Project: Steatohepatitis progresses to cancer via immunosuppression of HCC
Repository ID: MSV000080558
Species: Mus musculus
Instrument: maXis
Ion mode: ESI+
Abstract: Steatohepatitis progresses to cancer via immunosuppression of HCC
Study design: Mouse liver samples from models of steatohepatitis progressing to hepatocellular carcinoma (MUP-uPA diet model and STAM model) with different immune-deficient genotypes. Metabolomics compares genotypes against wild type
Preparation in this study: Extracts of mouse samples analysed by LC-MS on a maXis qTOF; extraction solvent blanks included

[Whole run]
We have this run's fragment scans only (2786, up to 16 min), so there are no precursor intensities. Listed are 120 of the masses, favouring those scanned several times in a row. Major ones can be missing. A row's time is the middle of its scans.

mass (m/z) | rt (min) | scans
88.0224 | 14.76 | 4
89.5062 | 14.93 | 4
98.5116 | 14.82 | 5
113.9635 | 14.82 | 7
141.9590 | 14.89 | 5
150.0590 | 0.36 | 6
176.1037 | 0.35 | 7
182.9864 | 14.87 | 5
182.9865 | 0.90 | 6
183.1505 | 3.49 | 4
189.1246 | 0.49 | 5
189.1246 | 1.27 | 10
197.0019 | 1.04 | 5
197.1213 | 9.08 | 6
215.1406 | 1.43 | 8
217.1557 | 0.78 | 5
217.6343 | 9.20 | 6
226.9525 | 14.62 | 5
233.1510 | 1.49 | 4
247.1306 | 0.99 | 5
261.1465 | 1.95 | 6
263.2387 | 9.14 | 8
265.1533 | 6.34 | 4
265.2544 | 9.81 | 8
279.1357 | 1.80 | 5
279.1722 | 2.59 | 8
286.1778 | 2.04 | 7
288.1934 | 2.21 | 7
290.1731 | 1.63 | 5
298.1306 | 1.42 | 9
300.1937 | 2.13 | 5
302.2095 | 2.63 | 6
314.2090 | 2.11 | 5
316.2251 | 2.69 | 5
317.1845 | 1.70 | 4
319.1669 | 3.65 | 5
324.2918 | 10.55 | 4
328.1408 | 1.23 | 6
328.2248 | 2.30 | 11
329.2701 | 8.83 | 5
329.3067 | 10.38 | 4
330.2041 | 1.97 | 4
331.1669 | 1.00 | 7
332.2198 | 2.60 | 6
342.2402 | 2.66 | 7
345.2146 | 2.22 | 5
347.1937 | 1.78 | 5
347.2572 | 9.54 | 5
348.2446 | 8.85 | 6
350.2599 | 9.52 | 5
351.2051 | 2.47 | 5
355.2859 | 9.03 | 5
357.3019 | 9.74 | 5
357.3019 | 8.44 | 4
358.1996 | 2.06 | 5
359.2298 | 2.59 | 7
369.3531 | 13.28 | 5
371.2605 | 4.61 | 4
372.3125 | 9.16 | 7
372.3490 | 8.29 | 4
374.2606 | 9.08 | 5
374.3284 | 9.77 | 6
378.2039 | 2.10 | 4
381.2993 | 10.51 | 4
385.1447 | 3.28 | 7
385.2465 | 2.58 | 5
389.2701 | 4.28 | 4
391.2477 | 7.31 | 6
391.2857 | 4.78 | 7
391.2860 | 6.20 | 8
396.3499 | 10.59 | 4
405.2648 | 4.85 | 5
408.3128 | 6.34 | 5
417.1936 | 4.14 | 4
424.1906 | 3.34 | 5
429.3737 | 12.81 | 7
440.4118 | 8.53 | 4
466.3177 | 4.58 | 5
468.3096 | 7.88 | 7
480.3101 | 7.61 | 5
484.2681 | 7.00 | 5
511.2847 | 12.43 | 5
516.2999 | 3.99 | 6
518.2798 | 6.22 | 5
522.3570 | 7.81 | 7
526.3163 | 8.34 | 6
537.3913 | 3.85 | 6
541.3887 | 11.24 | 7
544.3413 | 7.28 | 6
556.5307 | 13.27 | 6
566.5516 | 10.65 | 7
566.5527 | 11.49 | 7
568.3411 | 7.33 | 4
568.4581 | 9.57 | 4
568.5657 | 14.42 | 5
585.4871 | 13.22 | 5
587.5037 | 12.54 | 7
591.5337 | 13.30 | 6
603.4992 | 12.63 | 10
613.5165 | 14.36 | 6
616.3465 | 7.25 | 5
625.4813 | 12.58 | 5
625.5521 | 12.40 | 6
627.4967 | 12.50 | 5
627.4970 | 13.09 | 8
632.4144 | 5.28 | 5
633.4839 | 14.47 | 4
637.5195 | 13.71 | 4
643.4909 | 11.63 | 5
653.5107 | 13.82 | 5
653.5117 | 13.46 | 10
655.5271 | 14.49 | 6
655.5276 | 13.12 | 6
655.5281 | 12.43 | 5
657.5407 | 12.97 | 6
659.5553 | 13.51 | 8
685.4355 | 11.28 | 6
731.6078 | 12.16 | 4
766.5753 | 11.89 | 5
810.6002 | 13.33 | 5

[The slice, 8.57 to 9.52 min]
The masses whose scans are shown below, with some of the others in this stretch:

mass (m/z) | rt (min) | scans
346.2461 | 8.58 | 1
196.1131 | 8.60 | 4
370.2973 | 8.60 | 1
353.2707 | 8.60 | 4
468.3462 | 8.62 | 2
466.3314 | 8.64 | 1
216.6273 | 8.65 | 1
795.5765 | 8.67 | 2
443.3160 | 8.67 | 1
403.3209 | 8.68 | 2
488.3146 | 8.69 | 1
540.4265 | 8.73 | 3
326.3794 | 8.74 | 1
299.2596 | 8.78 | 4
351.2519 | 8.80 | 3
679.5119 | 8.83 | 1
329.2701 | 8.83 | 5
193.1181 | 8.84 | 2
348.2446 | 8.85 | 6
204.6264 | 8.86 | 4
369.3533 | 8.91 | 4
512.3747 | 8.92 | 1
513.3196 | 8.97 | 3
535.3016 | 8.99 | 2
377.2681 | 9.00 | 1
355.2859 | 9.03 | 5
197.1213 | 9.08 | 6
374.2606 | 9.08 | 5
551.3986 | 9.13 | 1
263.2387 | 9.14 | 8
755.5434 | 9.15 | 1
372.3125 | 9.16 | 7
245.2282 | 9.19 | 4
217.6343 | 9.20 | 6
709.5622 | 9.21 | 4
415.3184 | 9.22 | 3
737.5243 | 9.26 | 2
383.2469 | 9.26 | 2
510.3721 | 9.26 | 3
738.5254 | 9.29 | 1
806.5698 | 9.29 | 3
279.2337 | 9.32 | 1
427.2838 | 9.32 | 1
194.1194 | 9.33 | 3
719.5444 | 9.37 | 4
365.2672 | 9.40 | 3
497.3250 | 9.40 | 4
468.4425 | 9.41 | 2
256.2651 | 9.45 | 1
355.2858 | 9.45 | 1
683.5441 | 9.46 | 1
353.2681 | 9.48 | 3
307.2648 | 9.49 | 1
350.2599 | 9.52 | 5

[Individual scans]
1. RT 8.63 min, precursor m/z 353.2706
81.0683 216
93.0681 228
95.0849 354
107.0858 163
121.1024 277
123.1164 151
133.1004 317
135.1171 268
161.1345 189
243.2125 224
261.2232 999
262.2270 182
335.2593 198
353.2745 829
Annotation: Tentative: MG 18:3 (C21H36O4, [M+H]+).
Assigned peaks:
  95.0849: C7H11+
  107.0858: C8H11+
  121.1024: C9H13+
  123.1164: C9H15+
  133.1004: C10H13+
  135.1171: C10H15+
  243.2125: C18H27+
  261.2232: C18H29O+ (loss of C3H8O3)
  335.2593: C21H35O3+ (loss of H2O)

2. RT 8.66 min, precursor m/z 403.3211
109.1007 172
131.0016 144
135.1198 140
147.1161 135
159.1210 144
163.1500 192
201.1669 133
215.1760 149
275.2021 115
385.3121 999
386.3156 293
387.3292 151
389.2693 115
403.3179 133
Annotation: Ion formula C26H43O3+; adduct and structure open. (p = 0.98). Class: Steroids and steroid derivatives.
Assigned peaks:
  109.1007: C8H13+
  147.1161: C11H15+
  163.1500: C12H19+
  275.2021: C18H27O2+
  385.3121: C26H41O2+ (loss of H2O)
  403.3179: C26H43O3+ precursor

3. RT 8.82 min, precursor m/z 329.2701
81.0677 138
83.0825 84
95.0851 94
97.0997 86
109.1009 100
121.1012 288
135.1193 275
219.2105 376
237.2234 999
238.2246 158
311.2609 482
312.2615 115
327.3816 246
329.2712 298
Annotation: Ion formula C19H37O4+; adduct and structure open. (p = 1.00).
Assigned peaks:
  95.0851: C7H11+
  109.1009: C8H13+
  121.1012: C9H13+
  219.2105: C16H27+
  237.2234: C16H29O+ (loss of C3H8O3)
  311.2609: C19H35O3+ (loss of H2O)
  329.2712: C19H37O4+ precursor

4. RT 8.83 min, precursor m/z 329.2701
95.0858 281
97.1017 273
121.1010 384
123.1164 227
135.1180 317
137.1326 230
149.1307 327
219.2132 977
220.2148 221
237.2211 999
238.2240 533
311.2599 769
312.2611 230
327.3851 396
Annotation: Ion formula C19H37O4+; adduct and structure open. (p = 1.00).
Assigned peaks:
  95.0858: C7H11+
  97.1017: C7H13+
  121.1010: C9H13+
  123.1164: C9H15+
  135.1180: C10H15+
  137.1326: C10H17+
  219.2132: C16H27+
  237.2211: C16H29O+ (loss of C3H8O3)
  311.2599: C19H35O3+ (loss of H2O)

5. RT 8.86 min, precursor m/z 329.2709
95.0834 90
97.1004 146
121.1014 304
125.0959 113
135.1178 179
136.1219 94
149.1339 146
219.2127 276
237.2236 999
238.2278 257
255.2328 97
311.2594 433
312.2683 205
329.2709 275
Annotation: Ion formula C19H37O4+; adduct and structure open. (p = 1.00).
Assigned peaks:
  97.1004: C7H13+
  121.1014: C9H13+
  125.0959: C8H13O+
  135.1178: C10H15+
  149.1339: C11H17+
  219.2127: C16H27+
  237.2236: C16H29O+ (loss of C3H8O3)
  255.2328: C16H31O2+ (loss of C3H6O2)
  311.2594: C19H35O3+ (loss of H2O)
  329.2709: C19H37O4+ precursor

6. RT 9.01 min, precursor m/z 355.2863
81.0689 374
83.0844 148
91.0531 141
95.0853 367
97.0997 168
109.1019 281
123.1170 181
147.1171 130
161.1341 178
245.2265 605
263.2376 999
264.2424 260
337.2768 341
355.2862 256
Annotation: C21H38O4, [M+H]+: MG 18:2 or an isomer (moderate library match).
Assigned peaks:
  81.0689: C6H9+
  83.0844: C6H11+
  91.0531: C7H7+
  95.0853: C7H11+
  109.1019: C8H13+
  123.1170: C9H15+
  147.1171: C11H15+
  161.1341: C12H17+
  245.2265: C18H29+
  263.2376: C18H31O+ (loss of C3H8O3)
  355.2862: C21H39O4+ precursor

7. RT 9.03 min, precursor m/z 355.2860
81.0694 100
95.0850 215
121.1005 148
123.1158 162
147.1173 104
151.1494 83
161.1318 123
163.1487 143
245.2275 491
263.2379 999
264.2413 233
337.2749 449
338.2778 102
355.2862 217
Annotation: C21H38O4, seen as [M+H]+: MG 18:2.
Assigned peaks:
  81.0694: C6H9+
  95.0850: C7H11+
  121.1005: C9H13+
  123.1158: C9H15+
  147.1173: C11H15+
  151.1494: C11H19+
  161.1318: C12H17+
  163.1487: C12H19+
  245.2275: C18H29+
  263.2379: C18H31O+ (loss of C3H8O3)
  337.2749: C21H37O3+ (loss of H2O)
  355.2862: C21H39O4+ precursor

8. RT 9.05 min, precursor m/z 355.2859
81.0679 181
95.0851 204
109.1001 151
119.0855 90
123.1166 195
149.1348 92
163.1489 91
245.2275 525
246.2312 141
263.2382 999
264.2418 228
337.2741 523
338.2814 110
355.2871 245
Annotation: MG 18:2, C21H38O4, [M+H]+ (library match). Double-bond position and branching are not determined. Compound class: monoacylglycerol.
Assigned peaks:
  95.0851: C7H11+
  109.1001: C8H13+
  119.0855: C9H11+
  123.1166: C9H15+
  163.1489: C12H19+
  245.2275: C18H29+
  263.2382: C18H31O+ (loss of C3H8O3)
  337.2741: C21H37O3+ (loss of H2O)
  355.2871: C21H39O4+ precursor

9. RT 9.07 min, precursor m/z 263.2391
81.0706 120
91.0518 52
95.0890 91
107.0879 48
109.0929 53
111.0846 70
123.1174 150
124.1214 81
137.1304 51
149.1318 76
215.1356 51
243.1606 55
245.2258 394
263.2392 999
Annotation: Ion formula C18H31O+; adduct and structure open. Possibly formed in the source. (p = 0.92).
Assigned peaks:
  81.0706: C6H9+
  123.1174: C9H15+
  149.1318: C11H17+
  245.2258: C18H29+ (loss of H2O)
  263.2392: C18H31O+ precursor

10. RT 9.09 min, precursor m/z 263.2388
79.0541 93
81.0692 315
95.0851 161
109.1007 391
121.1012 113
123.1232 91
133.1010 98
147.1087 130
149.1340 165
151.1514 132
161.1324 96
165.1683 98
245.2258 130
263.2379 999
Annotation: Ion formula C18H31O+; adduct and structure open. Possibly formed in the source. (p = 0.99).
Assigned peaks:
  79.0541: C6H7+
  81.0692: C6H9+
  95.0851: C7H11+
  109.1007: C8H13+
  121.1012: C9H13+
  133.1010: C10H13+
  149.1340: C11H17+
  161.1324: C12H17+
  245.2258: C18H29+ (loss of H2O)
  263.2379: C18H31O+ precursor

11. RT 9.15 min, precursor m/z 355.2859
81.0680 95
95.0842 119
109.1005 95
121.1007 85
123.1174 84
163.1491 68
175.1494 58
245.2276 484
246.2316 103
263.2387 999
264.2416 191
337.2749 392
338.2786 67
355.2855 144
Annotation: C21H38O4, seen as [M+H]+: MG 18:2.
Assigned peaks:
  95.0842: C7H11+
  109.1005: C8H13+
  121.1007: C9H13+
  123.1174: C9H15+
  163.1491: C12H19+
  175.1494: C13H19+
  245.2276: C18H29+
  263.2387: C18H31O+ (loss of C3H8O3)
  337.2749: C21H37O3+ (loss of H2O)
  355.2855: C21H39O4+ precursor

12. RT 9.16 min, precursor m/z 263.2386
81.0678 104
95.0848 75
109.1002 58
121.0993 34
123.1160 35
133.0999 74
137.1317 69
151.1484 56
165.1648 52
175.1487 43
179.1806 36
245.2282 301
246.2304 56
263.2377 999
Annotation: Ion formula C18H31O+; adduct and structure open. Possibly formed in the source. (p = 1.00).
Assigned peaks:
  95.0848: C7H11+
  109.1002: C8H13+
  123.1160: C9H15+
  133.0999: C10H13+
  137.1317: C10H17+
  151.1484: C11H19+
  165.1648: C12H21+ (loss of C6H10O)
  175.1487: C13H19+ (loss of C5H12O)
  179.1806: C13H23+ (loss of C5H8O)
  245.2282: C18H29+ (loss of H2O)
  263.2377: C18H31O+ precursor

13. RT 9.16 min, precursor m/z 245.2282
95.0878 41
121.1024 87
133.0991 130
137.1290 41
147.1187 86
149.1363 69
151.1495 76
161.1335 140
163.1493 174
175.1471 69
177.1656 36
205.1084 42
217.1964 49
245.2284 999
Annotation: Ion formula probably C18H29+. Possibly formed in the source. (p = 0.79).
Assigned peaks:
  121.1024: C9H13+
  147.1187: C11H15+ (loss of C7H14)
  151.1495: C11H19+ (loss of C7H10)
  161.1335: C12H17+ (loss of C6H12)
  163.1493: C12H19+ (loss of C6H10)
  175.1471: C13H19+ (loss of C5H10)
  177.1656: C13H21+ (loss of C5H8)
  217.1964: C16H25+ (loss of C2H4)
  245.2284: C18H29+ precursor

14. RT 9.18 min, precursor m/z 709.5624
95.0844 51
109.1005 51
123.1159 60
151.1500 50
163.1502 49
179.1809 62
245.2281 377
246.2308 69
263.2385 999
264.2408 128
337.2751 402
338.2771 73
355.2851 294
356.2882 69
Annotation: Ion formula C42H77O8+; adduct and structure open. (p = 1.00).
Assigned peaks:
  95.0844: C7H11+
  109.1005: C8H13+
  123.1159: C9H15+
  151.1500: C11H19+
  179.1809: C13H23+
  245.2281: C18H29+
  263.2385: C18H31O+
  337.2751: C21H37O3+
  355.2851: C21H39O4+

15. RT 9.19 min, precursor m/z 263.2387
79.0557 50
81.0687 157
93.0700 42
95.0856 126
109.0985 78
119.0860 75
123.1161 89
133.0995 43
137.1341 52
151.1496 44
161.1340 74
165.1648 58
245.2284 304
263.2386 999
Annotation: Ion formula C18H31O+; adduct and structure open. (p = 1.00). Class: Fatty Acyls. Possibly formed in the source.
Assigned peaks:
  79.0557: C6H7+
  81.0687: C6H9+
  93.0700: C7H9+
  95.0856: C7H11+
  119.0860: C9H11+
  123.1161: C9H15+
  137.1341: C10H17+
  151.1496: C11H19+
  161.1340: C12H17+
  165.1648: C12H21+ (loss of C6H10O)
  245.2284: C18H29+ (loss of H2O)
  263.2386: C18H31O+ precursor

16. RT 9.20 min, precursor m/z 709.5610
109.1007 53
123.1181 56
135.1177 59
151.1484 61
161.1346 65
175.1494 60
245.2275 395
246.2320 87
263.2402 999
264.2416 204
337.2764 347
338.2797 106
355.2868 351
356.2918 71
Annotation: Ion formula C42H77O8+; adduct and structure open. Much of the strong signal is not assigned to this ion.

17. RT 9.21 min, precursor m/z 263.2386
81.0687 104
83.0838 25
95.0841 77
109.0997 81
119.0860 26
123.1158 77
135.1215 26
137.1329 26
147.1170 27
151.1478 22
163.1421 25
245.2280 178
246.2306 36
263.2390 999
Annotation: Ion formula C18H31O+; adduct and structure open. (p = 1.00). Class: Fatty Acyls. Possibly formed in the source.
Assigned peaks:
  81.0687: C6H9+
  95.0841: C7H11+
  119.0860: C9H11+
  123.1158: C9H15+
  137.1329: C10H17+
  147.1170: C11H15+
  151.1478: C11H19+
  245.2280: C18H29+ (loss of H2O)
  263.2390: C18H31O+ precursor

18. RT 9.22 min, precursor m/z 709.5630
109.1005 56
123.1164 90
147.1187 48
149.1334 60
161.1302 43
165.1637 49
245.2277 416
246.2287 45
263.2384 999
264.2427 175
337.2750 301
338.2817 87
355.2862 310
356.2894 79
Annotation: Ion formula C42H77O8+; adduct and structure open. (p = 1.00).
Assigned peaks:
  109.1005: C8H13+
  123.1164: C9H15+
  147.1187: C11H15+
  149.1334: C11H17+
  165.1637: C12H21+
  245.2277: C18H29+
  263.2384: C18H31O+
  337.2750: C21H37O3+
  355.2862: C21H39O4+

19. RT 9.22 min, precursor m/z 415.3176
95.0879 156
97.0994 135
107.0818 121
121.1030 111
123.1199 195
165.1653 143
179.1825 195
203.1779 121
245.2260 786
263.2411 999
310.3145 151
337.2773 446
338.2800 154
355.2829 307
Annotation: Fragments with one fitting formula: 165.1653 C12H21+, 121.1030 C9H13+.

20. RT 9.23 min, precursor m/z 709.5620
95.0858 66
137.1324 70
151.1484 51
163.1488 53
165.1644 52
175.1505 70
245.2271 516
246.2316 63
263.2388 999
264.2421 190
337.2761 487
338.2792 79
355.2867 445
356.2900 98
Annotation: Ion formula C42H77O8+; adduct and structure open. (p = 1.00).
Assigned peaks:
  95.0858: C7H11+
  137.1324: C10H17+
  151.1484: C11H19+
  163.1488: C12H19+
  165.1644: C12H21+
  245.2271: C18H29+
  263.2388: C18H31O+
  337.2761: C21H37O3+
  355.2867: C21H39O4+

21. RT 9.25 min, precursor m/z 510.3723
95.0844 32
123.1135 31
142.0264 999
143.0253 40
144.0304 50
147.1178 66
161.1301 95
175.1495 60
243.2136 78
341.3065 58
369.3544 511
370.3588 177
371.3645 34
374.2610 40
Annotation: [M+H]+ of C29H52NO4P; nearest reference CC(C)CCCC(C)C1CCC2C3CC=C4CC(OP(=O)(O)OCCN)CCC4(C)C3CCC12C, or a close isomer.
Assigned peaks:
  95.0844: C7H11+
  142.0264: C2H9NO4P+
  147.1178: C11H15+
  175.1495: C13H19+
  243.2136: C18H27+
  369.3544: C27H45+

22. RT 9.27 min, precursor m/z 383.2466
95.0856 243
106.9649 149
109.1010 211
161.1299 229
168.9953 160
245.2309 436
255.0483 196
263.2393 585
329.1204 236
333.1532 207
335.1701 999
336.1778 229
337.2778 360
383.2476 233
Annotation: No annotation.

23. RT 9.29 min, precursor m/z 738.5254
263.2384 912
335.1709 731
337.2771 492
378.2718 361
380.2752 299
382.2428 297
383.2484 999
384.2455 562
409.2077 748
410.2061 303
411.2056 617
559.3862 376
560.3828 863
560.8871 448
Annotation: Candidate ion formulas, none certain: C38H77NO10P+ 0.08.

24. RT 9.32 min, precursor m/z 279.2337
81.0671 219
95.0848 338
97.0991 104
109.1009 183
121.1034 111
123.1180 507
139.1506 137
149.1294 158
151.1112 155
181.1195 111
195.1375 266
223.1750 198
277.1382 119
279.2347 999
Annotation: Ion formula probably C18H31O2+.

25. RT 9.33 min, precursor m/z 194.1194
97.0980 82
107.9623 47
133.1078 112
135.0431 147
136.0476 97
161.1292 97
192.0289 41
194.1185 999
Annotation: Ion formula probably C11H16NO2+. This scan alone may not settle the call.

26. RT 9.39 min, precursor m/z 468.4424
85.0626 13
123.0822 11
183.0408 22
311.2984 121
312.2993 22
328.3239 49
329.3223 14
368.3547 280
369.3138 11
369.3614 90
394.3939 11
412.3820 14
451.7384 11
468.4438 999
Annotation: Ion formula probably C29H58NO3+. This scan alone may not settle the call. (p = 0.89).
Possible structures for C29H57NO3 [M+H]+ (probability):
  0.08 CCCCCCCCCCCCCCCCCC(=O)OCCN1C(C)(C)CC(O)CC1(C)C
  0.04 CCCCCCCCCCCCCCCCCCOC(=O)CN1C(C)(C)CC(O)CC1(C)C
  0.88 other
Assigned peaks:
  123.0822: C8H11O+
  328.3239: C20H42NO2+
  368.3547: C23H46NO2+
  412.3820: C25H50NO3+ (loss of C4H8)
  468.4438: C29H58NO3+ precursor

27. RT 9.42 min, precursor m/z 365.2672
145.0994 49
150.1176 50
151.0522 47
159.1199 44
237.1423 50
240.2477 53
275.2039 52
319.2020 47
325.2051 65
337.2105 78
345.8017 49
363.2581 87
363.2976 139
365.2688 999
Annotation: Ion formula probably C20H38NaO4+. This ion alone may not settle the call.

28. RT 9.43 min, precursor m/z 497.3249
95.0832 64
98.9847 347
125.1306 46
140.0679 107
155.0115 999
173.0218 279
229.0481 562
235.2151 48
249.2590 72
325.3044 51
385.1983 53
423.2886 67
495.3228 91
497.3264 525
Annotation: Likely the lipid LPG O-18:1 (C24H49O8P, [M+H]+). (p = 0.86).
Assigned peaks:
  98.9847: H4O4P+
  173.0218: C3H10O6P+
  249.2590: C18H33+
  385.1983: C16H34O8P+
  423.2886: C21H44O6P+ (loss of C3H6O2)

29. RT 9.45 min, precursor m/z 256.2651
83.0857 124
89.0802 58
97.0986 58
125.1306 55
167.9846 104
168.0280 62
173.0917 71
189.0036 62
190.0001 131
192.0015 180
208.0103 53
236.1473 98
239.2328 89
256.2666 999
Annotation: Ion formula probably C16H34NO+. This scan alone may not settle the call.

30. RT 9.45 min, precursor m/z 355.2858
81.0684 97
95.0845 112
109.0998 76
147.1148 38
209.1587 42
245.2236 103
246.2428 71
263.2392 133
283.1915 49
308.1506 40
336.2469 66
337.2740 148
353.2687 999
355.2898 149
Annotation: C21H39O4+; most likely C21H38O4 as [M+H]+. No structure assigned.

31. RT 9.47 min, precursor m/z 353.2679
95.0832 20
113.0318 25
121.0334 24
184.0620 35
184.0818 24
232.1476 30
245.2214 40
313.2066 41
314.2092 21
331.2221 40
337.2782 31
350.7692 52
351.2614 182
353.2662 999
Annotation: Ion formula probably C21H37O4+. This scan alone may not settle the call.

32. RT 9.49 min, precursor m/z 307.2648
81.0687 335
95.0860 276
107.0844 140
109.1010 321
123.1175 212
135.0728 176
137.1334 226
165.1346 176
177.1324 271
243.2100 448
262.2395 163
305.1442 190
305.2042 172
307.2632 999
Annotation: Likely the lipid FA 18:3 ethyl ester (C20H34O2, [M+H]+). (p = 0.88).
Assigned peaks:
  81.0687: C6H9+
  95.0860: C7H11+
  107.0844: C8H11+
  109.1010: C8H13+
  123.1175: C9H15+
  137.1334: C10H17+
  243.2100: C18H27+
  307.2632: C20H35O2+ precursor

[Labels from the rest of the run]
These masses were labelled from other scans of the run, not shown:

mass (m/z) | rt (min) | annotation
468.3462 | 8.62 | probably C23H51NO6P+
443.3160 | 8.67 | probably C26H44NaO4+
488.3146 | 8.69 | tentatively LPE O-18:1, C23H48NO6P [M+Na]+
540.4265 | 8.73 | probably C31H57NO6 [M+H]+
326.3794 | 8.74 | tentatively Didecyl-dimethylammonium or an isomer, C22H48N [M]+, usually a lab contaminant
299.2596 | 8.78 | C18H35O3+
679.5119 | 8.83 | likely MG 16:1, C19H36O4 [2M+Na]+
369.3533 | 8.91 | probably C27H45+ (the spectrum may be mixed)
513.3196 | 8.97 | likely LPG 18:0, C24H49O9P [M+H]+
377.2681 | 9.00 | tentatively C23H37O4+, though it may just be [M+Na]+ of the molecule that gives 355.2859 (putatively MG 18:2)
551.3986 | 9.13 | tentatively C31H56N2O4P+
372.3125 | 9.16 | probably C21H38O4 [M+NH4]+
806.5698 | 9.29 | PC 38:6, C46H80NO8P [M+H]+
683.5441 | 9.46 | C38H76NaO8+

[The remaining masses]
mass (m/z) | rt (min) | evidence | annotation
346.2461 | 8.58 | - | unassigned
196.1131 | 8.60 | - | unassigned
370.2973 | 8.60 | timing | probably [M+NH4]+ of the molecule that gives 353.2707 (tentatively MG 18:3 or an isomer)
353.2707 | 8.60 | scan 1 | tentatively MG 18:3 or an isomer, C21H36O4 [M+H]+
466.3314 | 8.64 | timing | probably [M+H]+ of the molecule that gives 488.3146 (tentatively LPE O-18:1)
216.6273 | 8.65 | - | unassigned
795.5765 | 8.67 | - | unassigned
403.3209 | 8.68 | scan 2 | C26H43O3+
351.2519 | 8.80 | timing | probably [M+Na]+ of the molecule that gives 679.5119 (likely MG 16:1)
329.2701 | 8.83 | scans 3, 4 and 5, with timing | probably [M+H]+ of the molecule that gives 679.5119 (likely MG 16:1)
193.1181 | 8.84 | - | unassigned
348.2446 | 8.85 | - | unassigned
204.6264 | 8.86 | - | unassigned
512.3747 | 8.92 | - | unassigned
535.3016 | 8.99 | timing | probably [M+Na]+ of the molecule that gives 513.3196 (likely LPG 18:0)
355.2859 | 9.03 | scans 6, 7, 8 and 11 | putatively MG 18:2, C21H38O4 [M+H]+
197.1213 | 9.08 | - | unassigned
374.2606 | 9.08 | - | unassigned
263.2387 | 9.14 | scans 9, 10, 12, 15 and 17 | C18H31O+
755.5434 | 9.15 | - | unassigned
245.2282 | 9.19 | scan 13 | tentatively C18H29+
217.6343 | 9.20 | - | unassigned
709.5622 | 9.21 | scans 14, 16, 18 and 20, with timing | probably [2M+H]+ of the molecule that gives 372.3125 (C21H38O4)
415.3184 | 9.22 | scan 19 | unassigned
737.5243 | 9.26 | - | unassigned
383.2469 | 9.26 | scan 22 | unassigned
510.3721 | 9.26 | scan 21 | tentatively CC(C)CCCC(C)C1CCC2C3CC=C4CC(OP(=O)(O)OCCN)CCC4(C)C3CCC12C or an isomer, C29H52NO4P [M+H]+
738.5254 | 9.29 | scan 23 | unassigned
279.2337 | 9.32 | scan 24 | tentatively C18H31O2+
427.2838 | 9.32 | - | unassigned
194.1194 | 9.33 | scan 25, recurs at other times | tentatively C11H16NO2+ (perhaps background, or a peak's tail)
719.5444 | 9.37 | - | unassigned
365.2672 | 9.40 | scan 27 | tentatively C20H38NaO4+
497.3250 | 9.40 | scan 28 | likely LPG O-18:1, C24H49O8P [M+H]+
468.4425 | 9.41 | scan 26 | tentatively C29H58NO3+
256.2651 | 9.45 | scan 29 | tentatively C16H34NO+
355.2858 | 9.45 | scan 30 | probably C21H38O4 [M+H]+
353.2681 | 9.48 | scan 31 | tentatively C21H37O4+
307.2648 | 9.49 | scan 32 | likely FA 18:3 ethyl ester, C20H34O2 [M+H]+
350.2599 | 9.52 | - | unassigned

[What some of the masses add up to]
- At 8.60 min, 2 masses probably come from one molecule, tentatively MG 18:3 or an isomer (C21H36O4): 353.2707 [M+H]+ and 370.2973 [M+NH4]+.
- At 8.69 min, 2 masses probably come from one molecule, tentatively LPE O-18:1 (C23H48NO6P): 488.3146 [M+Na]+ and 466.3314 [M+H]+.
- At 8.83 min, 3 masses probably come from one molecule, likely MG 16:1 (C19H36O4): 679.5119 [2M+Na]+, 329.2701 [M+H]+ and 351.2519 [M+Na]+.
- At 8.97 min, 2 masses probably come from one molecule, likely LPG 18:0 (C24H49O9P): 513.3196 [M+H]+ and 535.3016 [M+Na]+.
- At 9.16 min, 2 masses probably come from one molecule, C21H38O4: 372.3125 [M+NH4]+ and 709.5622 [2M+H]+.